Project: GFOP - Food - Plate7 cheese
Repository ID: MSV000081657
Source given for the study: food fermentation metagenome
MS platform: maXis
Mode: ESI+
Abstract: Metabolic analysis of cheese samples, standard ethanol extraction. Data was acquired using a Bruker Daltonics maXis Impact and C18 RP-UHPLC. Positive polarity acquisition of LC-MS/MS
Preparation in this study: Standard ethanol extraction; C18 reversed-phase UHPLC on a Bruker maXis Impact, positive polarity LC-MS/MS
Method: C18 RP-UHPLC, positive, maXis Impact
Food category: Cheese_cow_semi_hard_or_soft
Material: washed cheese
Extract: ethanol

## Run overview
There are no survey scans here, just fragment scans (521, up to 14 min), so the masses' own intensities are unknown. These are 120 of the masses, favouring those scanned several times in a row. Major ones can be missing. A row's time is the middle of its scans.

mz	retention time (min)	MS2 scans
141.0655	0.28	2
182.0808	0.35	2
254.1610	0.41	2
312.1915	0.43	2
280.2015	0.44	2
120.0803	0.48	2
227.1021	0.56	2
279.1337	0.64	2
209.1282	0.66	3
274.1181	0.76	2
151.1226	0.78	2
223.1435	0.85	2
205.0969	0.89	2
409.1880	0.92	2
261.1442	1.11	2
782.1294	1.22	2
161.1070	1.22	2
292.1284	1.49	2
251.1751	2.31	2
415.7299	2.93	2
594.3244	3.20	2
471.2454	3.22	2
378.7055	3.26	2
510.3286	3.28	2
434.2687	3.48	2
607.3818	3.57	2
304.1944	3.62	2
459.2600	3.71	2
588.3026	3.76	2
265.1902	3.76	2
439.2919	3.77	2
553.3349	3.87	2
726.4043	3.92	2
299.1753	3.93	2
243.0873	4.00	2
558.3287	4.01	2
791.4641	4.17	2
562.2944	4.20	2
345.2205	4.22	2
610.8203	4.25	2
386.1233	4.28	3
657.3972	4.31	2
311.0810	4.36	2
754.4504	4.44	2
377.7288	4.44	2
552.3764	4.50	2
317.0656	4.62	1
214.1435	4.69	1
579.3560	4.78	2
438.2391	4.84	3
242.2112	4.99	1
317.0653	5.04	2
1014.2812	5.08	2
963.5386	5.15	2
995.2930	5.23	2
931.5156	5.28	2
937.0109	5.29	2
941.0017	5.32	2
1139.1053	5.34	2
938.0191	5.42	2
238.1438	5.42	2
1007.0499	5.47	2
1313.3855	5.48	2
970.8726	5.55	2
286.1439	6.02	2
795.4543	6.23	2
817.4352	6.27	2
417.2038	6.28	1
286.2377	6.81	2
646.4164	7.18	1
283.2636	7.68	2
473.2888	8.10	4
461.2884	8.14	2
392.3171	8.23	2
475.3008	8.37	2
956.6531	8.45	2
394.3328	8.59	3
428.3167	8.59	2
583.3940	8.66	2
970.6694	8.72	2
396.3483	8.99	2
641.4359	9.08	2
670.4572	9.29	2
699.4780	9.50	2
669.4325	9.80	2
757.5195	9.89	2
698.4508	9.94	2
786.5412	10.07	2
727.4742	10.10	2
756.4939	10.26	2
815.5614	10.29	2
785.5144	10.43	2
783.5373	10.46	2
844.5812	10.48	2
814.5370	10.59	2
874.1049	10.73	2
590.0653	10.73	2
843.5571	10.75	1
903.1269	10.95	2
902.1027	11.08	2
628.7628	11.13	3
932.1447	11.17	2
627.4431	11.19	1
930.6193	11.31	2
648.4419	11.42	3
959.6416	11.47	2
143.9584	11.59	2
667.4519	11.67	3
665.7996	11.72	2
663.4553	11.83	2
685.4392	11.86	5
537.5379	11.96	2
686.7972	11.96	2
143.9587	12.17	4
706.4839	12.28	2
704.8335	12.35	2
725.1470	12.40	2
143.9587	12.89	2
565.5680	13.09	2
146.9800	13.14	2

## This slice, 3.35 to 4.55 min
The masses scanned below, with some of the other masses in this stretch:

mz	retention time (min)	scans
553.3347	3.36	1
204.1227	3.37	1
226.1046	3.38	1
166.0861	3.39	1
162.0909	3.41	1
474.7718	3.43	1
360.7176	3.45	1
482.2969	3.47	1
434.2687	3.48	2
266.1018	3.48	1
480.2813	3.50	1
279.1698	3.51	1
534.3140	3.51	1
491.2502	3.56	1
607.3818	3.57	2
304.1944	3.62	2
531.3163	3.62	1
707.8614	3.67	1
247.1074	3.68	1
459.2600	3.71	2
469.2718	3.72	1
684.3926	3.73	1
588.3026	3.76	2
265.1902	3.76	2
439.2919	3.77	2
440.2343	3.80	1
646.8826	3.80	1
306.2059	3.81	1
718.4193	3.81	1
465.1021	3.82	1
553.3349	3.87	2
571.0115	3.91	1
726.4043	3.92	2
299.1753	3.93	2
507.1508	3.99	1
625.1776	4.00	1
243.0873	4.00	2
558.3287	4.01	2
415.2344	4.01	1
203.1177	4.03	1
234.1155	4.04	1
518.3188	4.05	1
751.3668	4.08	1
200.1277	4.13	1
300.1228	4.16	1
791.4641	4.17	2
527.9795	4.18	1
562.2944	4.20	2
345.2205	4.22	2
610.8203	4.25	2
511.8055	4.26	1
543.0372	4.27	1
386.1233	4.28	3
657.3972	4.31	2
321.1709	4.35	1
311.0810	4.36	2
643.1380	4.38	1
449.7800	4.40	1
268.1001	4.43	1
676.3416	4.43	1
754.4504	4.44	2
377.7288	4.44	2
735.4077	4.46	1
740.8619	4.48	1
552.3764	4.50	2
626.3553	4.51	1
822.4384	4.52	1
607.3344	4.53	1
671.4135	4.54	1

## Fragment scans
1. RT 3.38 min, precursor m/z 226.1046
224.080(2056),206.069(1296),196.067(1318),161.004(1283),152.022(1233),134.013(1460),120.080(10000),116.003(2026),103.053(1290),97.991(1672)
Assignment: The ion is C9H17NNaO4+. This ion alone may not settle the call.

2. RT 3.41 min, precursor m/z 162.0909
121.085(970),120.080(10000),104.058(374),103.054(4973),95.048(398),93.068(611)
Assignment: Likely formula C10H11NO ([M+H]+, ion C10H12NO+). (p = 0.72).
Peak formulas, by exact mass:
- 103.054 C8H7+ (loss of C2H5NO)
- 120.080 C8H10N+ (loss of C2H2O)

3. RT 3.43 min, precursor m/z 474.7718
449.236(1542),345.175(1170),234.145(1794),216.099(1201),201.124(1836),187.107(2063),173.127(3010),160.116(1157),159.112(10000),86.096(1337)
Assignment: Small ions: 86.096 C5H12N+. No formula scored well. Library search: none.

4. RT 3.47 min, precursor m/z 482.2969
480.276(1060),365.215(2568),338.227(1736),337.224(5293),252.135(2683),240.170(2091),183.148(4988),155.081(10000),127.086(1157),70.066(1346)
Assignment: Likely formula C23H39N5O6 ([M+H]+, ion C23H40N5O6+). A better scan would help confirm this. (p = 0.93).
Peak formulas, by exact mass:
- 70.066 C4H8N+
- 127.086 C6H11N2O+
- 155.081 C7H11N2O2+
- 183.148 C10H19N2O+
- 240.170 C12H22N3O2+
- 252.135 C12H18N3O3+
- 337.224 C17H29N4O3+
Possible structures for C23H39N5O6 [M+H]+ (probability):
- CC(C)CC(NC(=O)C(NC(=O)C1CCCN1)C(C)C)C(=O)NCC(=O)N1CCCC1C(=O)O (in silico) 0.14
- not listed 0.86

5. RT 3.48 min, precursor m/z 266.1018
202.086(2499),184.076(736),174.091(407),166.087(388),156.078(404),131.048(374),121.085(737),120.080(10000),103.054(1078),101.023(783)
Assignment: [M+H]+ of C13H15NO5; best candidate, uncertain: N-succinyl-phenylalanine, O=C(O)CCC(=O)NC(Cc1ccccc1)C(=O)O. (p = 0.70).
Peak formulas, by exact mass:
- 101.023 C4H5O3+
- 103.054 C8H7+
- 120.080 C8H10N+
- 174.091 C11H12NO+ (loss of C2H4O4)
- 184.076 C12H10NO+
- 202.086 C12H12NO2+ (loss of CH2O2 + H2O)
Possible structures for C13H15NO5 [M+H]+ (probability):
- N-succinyl-phenylalanine, O=C(O)CCC(=O)NC(Cc1ccccc1)C(=O)O 0.70
- not listed 0.30

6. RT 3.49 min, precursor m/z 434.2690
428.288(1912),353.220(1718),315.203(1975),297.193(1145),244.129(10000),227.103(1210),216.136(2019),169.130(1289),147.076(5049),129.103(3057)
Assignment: Small ions: 147.076 C5H11N2O3+, 129.103 C6H13N2O+. No formula scored well. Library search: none.

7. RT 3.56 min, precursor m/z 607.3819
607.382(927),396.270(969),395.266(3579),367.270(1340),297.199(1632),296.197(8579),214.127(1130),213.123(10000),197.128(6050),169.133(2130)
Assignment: Tentatively CC(C)C(NC(=O)C1CCCN1)C(=O)NC(C(=O)NC(C(=O)N1CCCC1C(=O)N1CCCC1C(=O)O)C(C)C)C(C)C or a related isomer (C30H50N6O7, [M+H]+). (p = 0.65). Class: Polypeptides.
Peak formulas, by exact mass:
- 169.133 C9H17N2O+
- 197.128 C10H17N2O2+
- 213.123 C10H17N2O3+
- 296.197 C15H26N3O3+
- 607.382 precursor

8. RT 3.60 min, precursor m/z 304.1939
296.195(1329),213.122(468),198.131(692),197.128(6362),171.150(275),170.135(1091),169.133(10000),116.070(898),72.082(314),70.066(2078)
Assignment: Small ions: 116.070 C5H10NO2+, 70.066 C4H8N+. No formula scored well. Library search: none.

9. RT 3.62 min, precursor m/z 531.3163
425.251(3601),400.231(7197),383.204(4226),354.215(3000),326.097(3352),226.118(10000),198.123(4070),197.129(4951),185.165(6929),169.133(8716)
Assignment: No formula scored well. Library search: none.

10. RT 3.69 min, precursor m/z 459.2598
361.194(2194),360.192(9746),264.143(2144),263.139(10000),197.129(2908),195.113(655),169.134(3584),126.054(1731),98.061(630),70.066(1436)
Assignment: Likely formula C24H34N4O5 ([M+H]+, ion C24H35N4O5+). (p = 1.00).
Peak formulas, by exact mass:
- 70.066 C4H8N+
- 169.134 C9H17N2O+
- 195.113 C10H15N2O2+
- 197.129 C10H17N2O2+
- 263.139 C14H19N2O3+
- 360.192 C19H26N3O4+ (loss of C5H9NO)
Possible structures for C24H34N4O5 [M+H]+ (probability):
- CC(C)C(N)C(=O)N1CCCC1C(=O)N1CCCC1C(=O)NC(Cc1ccccc1)C(=O)O (in silico) 0.23
- not listed 0.77

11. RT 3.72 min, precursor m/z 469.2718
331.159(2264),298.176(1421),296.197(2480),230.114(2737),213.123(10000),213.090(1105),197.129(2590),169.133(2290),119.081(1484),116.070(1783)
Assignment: Small ions: 119.081 C4H11N2O2+, 116.070 C5H10NO2+. No formula scored well. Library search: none.

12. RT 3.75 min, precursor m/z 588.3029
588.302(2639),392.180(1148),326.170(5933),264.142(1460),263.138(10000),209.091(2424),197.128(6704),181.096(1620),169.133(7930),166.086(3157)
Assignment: Likely CC(C)C(NC(=O)C1CCCN1)C(=O)NC(CCC(=O)O)C(=O)N1CCCC1C(=O)NC(Cc1ccccc1)C(=O)O or a close isomer (C29H41N5O8, [M+H]+). (p = 0.80). Class: Polypeptides.
Peak formulas, by exact mass:
- 166.086 C9H12NO2+
- 169.133 C9H17N2O+
- 181.096 C9H13N2O2+
- 197.128 C10H17N2O2+
- 209.091 C10H13N2O3+
- 263.138 C14H19N2O3+
- 326.170 C15H24N3O5+
- 392.180 C19H26N3O6+
- 588.302 precursor

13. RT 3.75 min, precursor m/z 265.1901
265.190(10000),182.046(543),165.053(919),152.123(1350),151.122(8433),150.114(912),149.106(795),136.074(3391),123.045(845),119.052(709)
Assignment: The ion is C15H25N2O2+. A better scan would help confirm this. (p = 0.98).
Peak formulas, by exact mass:
- 123.045 C7H7O2+
- 150.114 C9H14N2+•
- 151.122 C9H15N2+
- 265.190 precursor

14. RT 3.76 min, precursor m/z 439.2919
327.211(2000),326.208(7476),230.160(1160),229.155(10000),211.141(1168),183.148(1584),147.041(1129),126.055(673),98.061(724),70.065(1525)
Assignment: Likely formula C22H38N4O5 ([M+H]+, ion C22H39N4O5+). (p = 0.99).
Peak formulas, by exact mass:
- 70.065 C4H8N+
- 98.061 C5H8NO+
- 126.055 C6H8NO2+
- 183.148 C10H19N2O+
- 211.141 C6H19N4O4+
- 229.155 C11H21N2O3+
Possible structures for C22H38N4O5 [M+H]+ (probability):
- CC(C)CC(N)C(=O)N1CCCC1C(=O)N1CCCC1C(=O)NC(CC(C)C)C(=O)O 0.13
- CCC(C)C(N)C(=O)N1CCCC1C(=O)N1CCCC1C(=O)NC(CC(C)C)C(=O)O (in silico) 0.06
- CCC(C)C(N)C(=O)N1CCCC1C(=O)N1CCCC1C(=O)NC(C(=O)O)C(C)CC (in silico) 0.05
- CCC(C)C(NC(=O)C1CCCN1C(=O)C1CCCN1C(=O)C(N)CC(C)C)C(=O)O (in silico) 0.04
- not listed 0.72

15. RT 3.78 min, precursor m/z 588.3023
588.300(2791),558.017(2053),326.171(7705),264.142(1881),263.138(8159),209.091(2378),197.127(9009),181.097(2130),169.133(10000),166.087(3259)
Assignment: Likely CC(C)C(NC(=O)C1CCCN1)C(=O)NC(CCC(=O)O)C(=O)N1CCCC1C(=O)NC(Cc1ccccc1)C(=O)O or a close isomer (C29H41N5O8, [M+H]+). (p = 0.79).
Peak formulas, by exact mass:
- 166.087 C9H12NO2+
- 169.133 C9H17N2O+
- 181.097 C9H13N2O2+
- 197.127 C10H17N2O2+
- 209.091 C10H13N2O3+
- 263.138 C14H19N2O3+
- 326.171 C15H24N3O5+
- 588.300 precursor

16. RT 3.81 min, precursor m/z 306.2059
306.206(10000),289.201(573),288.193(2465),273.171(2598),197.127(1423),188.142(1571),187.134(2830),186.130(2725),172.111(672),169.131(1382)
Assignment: Likely formula C18H27NO3 ([M+H]+, ion C18H28NO3+). (p = 0.79).
Peak formulas, by exact mass:
- 172.111 C12H14N+
- 187.134 C10H19O3+
- 273.171 C17H23NO2+•
- 288.193 C18H26NO2+ (loss of H2O)
- 306.206 precursor

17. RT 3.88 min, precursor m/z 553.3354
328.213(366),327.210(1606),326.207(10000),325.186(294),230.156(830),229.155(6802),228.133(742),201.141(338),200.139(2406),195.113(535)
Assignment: Tentatively CCC(C)C(NC(=O)C(N)CC(N)=O)C(=O)N1CCCC1C(=O)N1CCCC1C(=O)NC(CC(C)C)C(=O)O or a related isomer (C26H44N6O7, [M+H]+). (p = 0.53).
Peak formulas, by exact mass:
- 195.113 C10H15N2O2+
- 200.139 C9H18N3O2+
- 228.133 C10H18N3O3+
- 229.155 C11H21N2O3+
- 326.207 C16H28N3O4+

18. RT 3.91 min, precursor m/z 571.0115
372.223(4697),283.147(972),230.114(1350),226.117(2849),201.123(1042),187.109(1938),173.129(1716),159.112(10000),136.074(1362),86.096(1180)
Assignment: Small ions: 86.096 C5H12N+. No formula scored well. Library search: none.

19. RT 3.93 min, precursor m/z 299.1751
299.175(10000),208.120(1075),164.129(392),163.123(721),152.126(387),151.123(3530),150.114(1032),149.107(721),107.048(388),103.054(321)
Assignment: Precursor ion composition C18H23N2O2+; no structure assigned.
Peak formulas, by exact mass:
- 103.054 C8H7+
- 107.048 C7H7O+
- 149.107 C9H13N2+
- 150.114 C9H14N2+•
- 151.123 C9H15N2+
- 163.123 C10H15N2+
- 208.120 C11H16N2O2+•
- 299.175 precursor

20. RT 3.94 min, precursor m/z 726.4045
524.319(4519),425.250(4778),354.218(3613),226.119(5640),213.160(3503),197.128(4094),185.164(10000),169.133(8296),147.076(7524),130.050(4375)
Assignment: Small ions: 130.050 C5H8NO3+. No formula scored well. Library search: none.

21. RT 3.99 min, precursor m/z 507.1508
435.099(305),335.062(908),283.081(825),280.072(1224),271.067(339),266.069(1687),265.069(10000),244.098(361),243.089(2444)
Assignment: Ion formula probably C24H20N8NaO4+. (p = 0.79)

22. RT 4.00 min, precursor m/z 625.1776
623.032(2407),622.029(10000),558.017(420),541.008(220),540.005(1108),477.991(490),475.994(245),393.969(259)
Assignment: The ion is C28H33O16+. Much of the strong signal is not assigned to this ion.

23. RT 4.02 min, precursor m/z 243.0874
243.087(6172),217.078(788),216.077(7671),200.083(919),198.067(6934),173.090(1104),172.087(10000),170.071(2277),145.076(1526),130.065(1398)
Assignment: lumichrome, C12H10N4O2, [M+H]+, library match (level 2). SMILES Cc1cc2nc3[nH]c(=O)[nH]c(=O)c3nc2cc1C.
Peak formulas, by exact mass:
- 130.065 C9H8N+
- 145.076 C9H9N2+ (loss of C3H2N2O2)
- 170.071 C10H8N3+ (loss of C2H3NO2)
- 172.087 C10H10N3+ (loss of C2HNO2)
- 198.067 C11H8N3O+ (loss of CH3NO)
- 216.077 C11H10N3O2+ (loss of HCN)
- 243.087 precursor

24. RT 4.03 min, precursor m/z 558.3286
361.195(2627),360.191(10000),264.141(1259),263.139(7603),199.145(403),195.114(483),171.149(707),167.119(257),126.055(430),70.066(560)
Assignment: Likely CC(C)C(N)C(=O)NC(C(=O)N1CCCC1C(=O)N1CCCC1C(=O)NC(Cc1ccccc1)C(=O)O)C(C)C or a close isomer (C29H43N5O6, [M+H]+). (p = 0.79). Class: Polypeptides.
Peak formulas, by exact mass:
- 70.066 C4H8N+
- 126.055 C6H8NO2+
- 171.149 C9H19N2O+
- 195.114 C10H15N2O2+
- 263.139 C14H19N2O3+
- 360.191 C19H26N3O4+

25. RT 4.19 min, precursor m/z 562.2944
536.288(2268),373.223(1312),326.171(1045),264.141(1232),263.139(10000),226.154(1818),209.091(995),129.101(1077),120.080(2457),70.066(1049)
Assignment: Small ions: 120.080 C8H10N+, 70.066 C4H8N+. No formula scored well. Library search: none.

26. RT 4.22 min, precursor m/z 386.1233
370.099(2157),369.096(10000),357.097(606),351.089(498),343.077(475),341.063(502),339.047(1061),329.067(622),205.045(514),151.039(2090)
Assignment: The ion is C20H20NO7+. (p = 0.97).
Peak formulas, by exact mass:
- 151.039 C8H7O3+
- 329.067 C17H13O7+ (loss of C3H7N)
- 341.063 C18H13O7+ (loss of C2H7N)
- 357.097 C19H17O7+ (loss of CH3N)
- 369.096 C20H17O7+ (loss of NH3)

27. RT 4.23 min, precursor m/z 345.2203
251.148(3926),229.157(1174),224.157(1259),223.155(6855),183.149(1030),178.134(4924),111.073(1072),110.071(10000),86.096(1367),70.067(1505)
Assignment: Reads as magnesium adduct ion (MgC13H34N2O5Na+). (p = 0.51)

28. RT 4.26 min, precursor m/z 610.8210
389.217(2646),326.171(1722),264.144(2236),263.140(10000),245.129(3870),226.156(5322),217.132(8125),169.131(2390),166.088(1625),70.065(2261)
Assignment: Small ions: 70.065 C4H8N+. No formula scored well. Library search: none.

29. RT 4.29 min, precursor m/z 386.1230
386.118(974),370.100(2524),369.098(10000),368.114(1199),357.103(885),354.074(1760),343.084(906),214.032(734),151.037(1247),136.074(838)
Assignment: Likely formula C20H19NO7 ([M+H]+, ion C20H20NO7+). (p = 0.95).
Peak formulas, by exact mass:
- 354.074 C19H14O7+•
- 368.114 C20H18NO6+ (loss of H2O)
- 369.098 C20H17O7+ (loss of NH3)

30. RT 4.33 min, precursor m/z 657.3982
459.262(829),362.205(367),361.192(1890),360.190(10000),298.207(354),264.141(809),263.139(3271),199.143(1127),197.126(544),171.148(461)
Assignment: Likely CC(C)C(N)C(=O)NC(C(=O)NC(C(=O)N1CCCC1C(=O)N1CCCC1C(=O)NC(Cc1ccccc1)C(=O)O)C(C)C)C(C)C or a close isomer (C34H52N6O7, [M+H]+). (p = 0.72).
Peak formulas, by exact mass:
- 171.148 C9H19N2O+
- 197.126 C5H17N4O4+
- 199.143 C10H19N2O2+
- 263.139 C14H19N2O3+
- 360.190 C19H26N3O4+
- 459.262 C24H35N4O5+

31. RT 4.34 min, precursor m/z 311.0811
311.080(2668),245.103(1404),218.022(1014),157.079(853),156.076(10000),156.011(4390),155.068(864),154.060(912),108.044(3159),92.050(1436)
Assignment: [M+H]+ of C12H14N4O4S, probably Sulfadimethoxine, COc1cc(NS(=O)(=O)c2ccc(N)cc2)nc(OC)n1. (p = 0.79). Class: Benzene and substituted derivatives.
Peak formulas, by exact mass:
- 92.050 C6H6N+ (piece *c1ccc(N)cc1)
- 108.044 C6H6NO+
- 154.060 C6H8N3O2+ (piece *Nc1cc(OC)nc(OC)n1)
- 156.011 C6H6NO2S+ (piece *S(=O)(=O)c1ccc(N)cc1)
- 156.076 C6H10N3O2+ (piece *Nc1cc(OC)nc(OC)n1)
- 218.022 C6H8N3O4S+ (piece *S(=O)(=O)Nc1cc(OC)nc(OC)n1)
- 245.103 C12H13N4O2+ (loss of H2O2S)
- 311.080 precursor
Possible structures for C12H14N4O4S [M+H]+ (probability):
- Sulfadimethoxine, COc1cc(NS(=O)(=O)c2ccc(N)cc2)nc(OC)n1 0.79
- sulphamoprine, COc1cc(OC)nc(NS(=O)(=O)c2ccc(N)cc2)n1 0.09
- Sulfadoxine, COc1ncnc(NS(=O)(=O)c2ccc(N)cc2)c1OC 0.05
- not listed 0.07

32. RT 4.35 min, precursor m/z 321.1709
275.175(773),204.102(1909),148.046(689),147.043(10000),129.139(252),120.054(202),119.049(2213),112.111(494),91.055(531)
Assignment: Small ions: 91.055 C7H7+. Candidate ion formulas, none certain: C17H26N2O2P+, score 0.10. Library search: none.

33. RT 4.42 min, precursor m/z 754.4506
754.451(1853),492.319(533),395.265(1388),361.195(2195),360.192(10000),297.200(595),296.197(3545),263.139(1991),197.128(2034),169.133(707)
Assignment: Ion formula probably C39H60N7O8+. (p = 0.69).
Peak formulas, by exact mass:
- 169.133 C9H17N2O+
- 197.128 C10H17N2O2+
- 263.139 C14H19N2O3+
- 296.197 C15H26N3O3+
- 754.451 precursor
Possible structures for C39H59N7O8 [M+H]+ (probability):
- CC(C)C(NC(=O)C1CCCN1)C(=O)NC(C(=O)NC(C(=O)N1CCCC1C(=O)N1CCCC1C(=O)NC(Cc1ccccc1)C(=O)O)C(C)C)C(C)C (in silico) 0.07
- CC(C)C(N)C(=O)N1CCCC1C(=O)NC(C(=O)NC(C(=O)N1CCCC1C(=O)N1CCCC1C(=O)NC(Cc1ccccc1)C(=O)O)C(C)C)C(C)C (in silico) 0.03
- not listed 0.90

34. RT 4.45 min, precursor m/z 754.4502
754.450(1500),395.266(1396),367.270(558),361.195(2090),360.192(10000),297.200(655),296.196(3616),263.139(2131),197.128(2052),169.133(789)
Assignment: Ion formula probably C39H60N7O8+. (p = 0.69).
Peak formulas, by exact mass:
- 169.133 C9H17N2O+
- 197.128 C10H17N2O2+
- 263.139 C14H19N2O3+
- 296.196 C15H26N3O3+
- 754.450 precursor
Possible structures for C39H59N7O8 [M+H]+ (probability):
- CC(C)C(NC(=O)C1CCCN1)C(=O)NC(C(=O)NC(C(=O)N1CCCC1C(=O)N1CCCC1C(=O)NC(Cc1ccccc1)C(=O)O)C(C)C)C(C)C (in silico) 0.07
- CC(C)C(N)C(=O)N1CCCC1C(=O)NC(C(=O)NC(C(=O)N1CCCC1C(=O)N1CCCC1C(=O)NC(Cc1ccccc1)C(=O)O)C(C)C)C(C)C (in silico) 0.03
- not listed 0.90

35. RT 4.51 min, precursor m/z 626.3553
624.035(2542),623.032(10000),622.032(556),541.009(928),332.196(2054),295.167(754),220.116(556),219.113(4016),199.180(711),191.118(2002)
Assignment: Likely formula C33H47N5O7 ([M+H]+, ion C33H48N5O7+). Much of the strong signal is not assigned to this ion.

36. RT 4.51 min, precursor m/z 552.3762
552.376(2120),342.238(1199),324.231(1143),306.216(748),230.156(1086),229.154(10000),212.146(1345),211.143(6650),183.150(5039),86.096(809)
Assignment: Likely formula C28H49N5O6 ([M+H]+, ion C28H50N5O6+). (p = 0.97).
Peak formulas, by exact mass:
- 86.096 C5H12N+
- 183.150 C10H19N2O+
- 211.143 C11H19N2O2+
- 229.154 C11H21N2O3+
- 306.216 C17H28N3O2+
- 324.231 C19H32O4+•
- 342.238 C17H32N3O4+
- 552.376 precursor
Possible structures for C28H49N5O6 [M+H]+ (probability):
- CC(C)CC(N)C(=O)N1CCCC1C(=O)NC(CC(C)C)C(=O)N1CCCC1C(=O)NC(CC(C)C)C(=O)O 0.33
- CCC(C)C(N)C(=O)N1CCCC1C(=O)NC(C(=O)N1CCCC1C(=O)NC(C(=O)O)C(C)CC)C(C)CC (in silico) 0.10
- not listed 0.57

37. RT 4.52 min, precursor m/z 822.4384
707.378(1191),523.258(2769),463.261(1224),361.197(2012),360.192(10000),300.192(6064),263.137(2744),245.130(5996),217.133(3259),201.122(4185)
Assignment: Likely formula C42H59N7O10 ([M+H]+, ion C42H60N7O10+). (p = 0.88).
Peak formulas, by exact mass:
- 201.122 C9H17N2O3+
- 217.133 C13H17N2O+
- 245.130 C14H17N2O2+
- 263.137 C14H19N2O3+
Possible structures for C42H59N7O10 [M+H]+ (probability):
- CC(C)CC(NC(=O)C(N)CO)C(=O)NC(C(=O)NC(Cc1ccc(O)cc1)C(=O)N1CCCC1C(=O)NC(Cc1ccccc1)C(=O)N1CCCC1C(=O)O)C(C)C (in silico) 0.11
- CCC(C)C(NC(=O)C(N)CO)C(=O)NC(C(=O)NC(Cc1ccc(O)cc1)C(=O)N1CCCC1C(=O)NC(Cc1ccccc1)C(=O)N1CCCC1C(=O)O)C(C)C (in silico) 0.04
- not listed 0.85

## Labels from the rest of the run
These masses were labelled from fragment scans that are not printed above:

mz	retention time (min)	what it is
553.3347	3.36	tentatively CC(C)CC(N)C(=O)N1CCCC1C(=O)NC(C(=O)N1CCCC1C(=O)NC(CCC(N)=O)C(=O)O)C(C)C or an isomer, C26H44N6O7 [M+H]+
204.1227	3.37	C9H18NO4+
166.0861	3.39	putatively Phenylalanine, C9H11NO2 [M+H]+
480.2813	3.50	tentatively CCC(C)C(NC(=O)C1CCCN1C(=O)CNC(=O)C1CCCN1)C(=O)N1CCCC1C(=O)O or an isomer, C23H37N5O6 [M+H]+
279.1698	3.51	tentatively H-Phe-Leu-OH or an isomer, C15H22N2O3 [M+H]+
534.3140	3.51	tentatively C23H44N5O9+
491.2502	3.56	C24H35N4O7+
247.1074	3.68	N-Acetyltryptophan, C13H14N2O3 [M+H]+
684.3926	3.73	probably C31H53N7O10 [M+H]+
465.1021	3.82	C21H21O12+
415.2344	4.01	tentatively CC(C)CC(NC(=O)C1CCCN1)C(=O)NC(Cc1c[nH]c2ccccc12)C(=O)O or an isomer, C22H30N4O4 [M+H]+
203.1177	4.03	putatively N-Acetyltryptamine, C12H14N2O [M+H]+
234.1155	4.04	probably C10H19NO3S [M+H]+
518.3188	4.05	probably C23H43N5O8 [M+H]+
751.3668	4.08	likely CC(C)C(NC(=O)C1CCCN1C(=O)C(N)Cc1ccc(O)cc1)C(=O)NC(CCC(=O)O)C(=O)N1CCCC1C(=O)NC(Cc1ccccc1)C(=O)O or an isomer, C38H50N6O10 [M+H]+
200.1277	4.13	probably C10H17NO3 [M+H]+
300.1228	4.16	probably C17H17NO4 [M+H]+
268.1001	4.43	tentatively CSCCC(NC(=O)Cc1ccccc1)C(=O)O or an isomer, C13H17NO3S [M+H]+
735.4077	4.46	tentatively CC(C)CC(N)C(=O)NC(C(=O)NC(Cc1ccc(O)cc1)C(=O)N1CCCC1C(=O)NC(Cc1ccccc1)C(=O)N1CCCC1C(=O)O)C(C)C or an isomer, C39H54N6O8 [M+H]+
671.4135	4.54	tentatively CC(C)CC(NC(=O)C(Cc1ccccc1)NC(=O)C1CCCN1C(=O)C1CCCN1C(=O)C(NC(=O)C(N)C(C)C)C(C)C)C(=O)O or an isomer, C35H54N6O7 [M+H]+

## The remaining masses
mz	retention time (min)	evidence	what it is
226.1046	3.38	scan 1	probably C9H17NNaO4+
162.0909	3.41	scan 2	probably C10H11NO [M+H]+
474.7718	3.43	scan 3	unknown
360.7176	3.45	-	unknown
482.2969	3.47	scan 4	probably C23H39N5O6 [M+H]+
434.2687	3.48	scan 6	unknown
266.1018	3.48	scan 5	tentatively N-succinyl-phenylalanine, C13H15NO5 [M+H]+
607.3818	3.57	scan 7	tentatively CC(C)C(NC(=O)C1CCCN1)C(=O)NC(C(=O)NC(C(=O)N1CCCC1C(=O)N1CCCC1C(=O)O)C(C)C)C(C)C or an isomer, C30H50N6O7 [M+H]+
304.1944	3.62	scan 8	unknown
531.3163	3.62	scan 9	unknown
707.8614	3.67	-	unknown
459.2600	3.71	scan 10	probably C24H34N4O5 [M+H]+
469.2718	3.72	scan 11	unknown
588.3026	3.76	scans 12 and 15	likely CC(C)C(NC(=O)C1CCCN1)C(=O)NC(CCC(=O)O)C(=O)N1CCCC1C(=O)NC(Cc1ccccc1)C(=O)O or an isomer, C29H41N5O8 [M+H]+
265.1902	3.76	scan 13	probably C15H25N2O2+
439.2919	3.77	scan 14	probably C22H38N4O5 [M+H]+
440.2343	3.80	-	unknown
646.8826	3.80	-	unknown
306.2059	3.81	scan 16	probably C18H27NO3 [M+H]+
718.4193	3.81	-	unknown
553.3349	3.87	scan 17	tentatively CCC(C)C(NC(=O)C(N)CC(N)=O)C(=O)N1CCCC1C(=O)N1CCCC1C(=O)NC(CC(C)C)C(=O)O or an isomer, C26H44N6O7 [M+H]+
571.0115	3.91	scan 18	unknown
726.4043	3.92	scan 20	unknown
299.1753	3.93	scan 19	C18H23N2O2+
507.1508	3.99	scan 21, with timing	probably [2M+Na]+ of the molecule that gives 243.0873 (putatively lumichrome)
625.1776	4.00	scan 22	probably C28H33O16+ (the spectrum may be mixed)
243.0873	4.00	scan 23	putatively lumichrome, C12H10N4O2 [M+H]+
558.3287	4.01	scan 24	likely CC(C)C(N)C(=O)NC(C(=O)N1CCCC1C(=O)N1CCCC1C(=O)NC(Cc1ccccc1)C(=O)O)C(C)C or an isomer, C29H43N5O6 [M+H]+
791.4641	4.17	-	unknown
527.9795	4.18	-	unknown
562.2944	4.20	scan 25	unknown
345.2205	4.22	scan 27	probably a magnesium adduct ion
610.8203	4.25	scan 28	unknown
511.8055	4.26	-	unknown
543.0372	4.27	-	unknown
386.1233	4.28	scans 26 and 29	probably C20H19NO7 [M+H]+
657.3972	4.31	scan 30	likely CC(C)C(N)C(=O)NC(C(=O)NC(C(=O)N1CCCC1C(=O)N1CCCC1C(=O)NC(Cc1ccccc1)C(=O)O)C(C)C)C(C)C or an isomer, C34H52N6O7 [M+H]+
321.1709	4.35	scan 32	unknown
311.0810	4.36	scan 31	likely Sulfadimethoxine, C12H14N4O4S [M+H]+, often an added standard
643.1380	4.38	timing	probably [2M+Na]+ of the molecule that gives 311.0810 (likely Sulfadimethoxine), often an added standard
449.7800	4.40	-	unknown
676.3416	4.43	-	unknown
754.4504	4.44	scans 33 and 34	tentatively C39H60N7O8+
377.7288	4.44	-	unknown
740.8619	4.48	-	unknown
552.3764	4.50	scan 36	probably C28H49N5O6 [M+H]+
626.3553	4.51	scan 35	probably C33H47N5O7 [M+H]+ (the spectrum may be mixed)
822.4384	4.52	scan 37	probably C42H59N7O10 [M+H]+
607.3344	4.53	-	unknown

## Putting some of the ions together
- At 4.00 min, 2 masses probably come from one molecule, putatively lumichrome (C12H10N4O2): 243.0873 [M+H]+ and 507.1508 [2M+Na]+.
- At 4.36 min, 2 masses probably come from one molecule, likely Sulfadimethoxine (C12H14N4O4S), often an added standard: 311.0810 [M+H]+ and 643.1380 [2M+Na]+.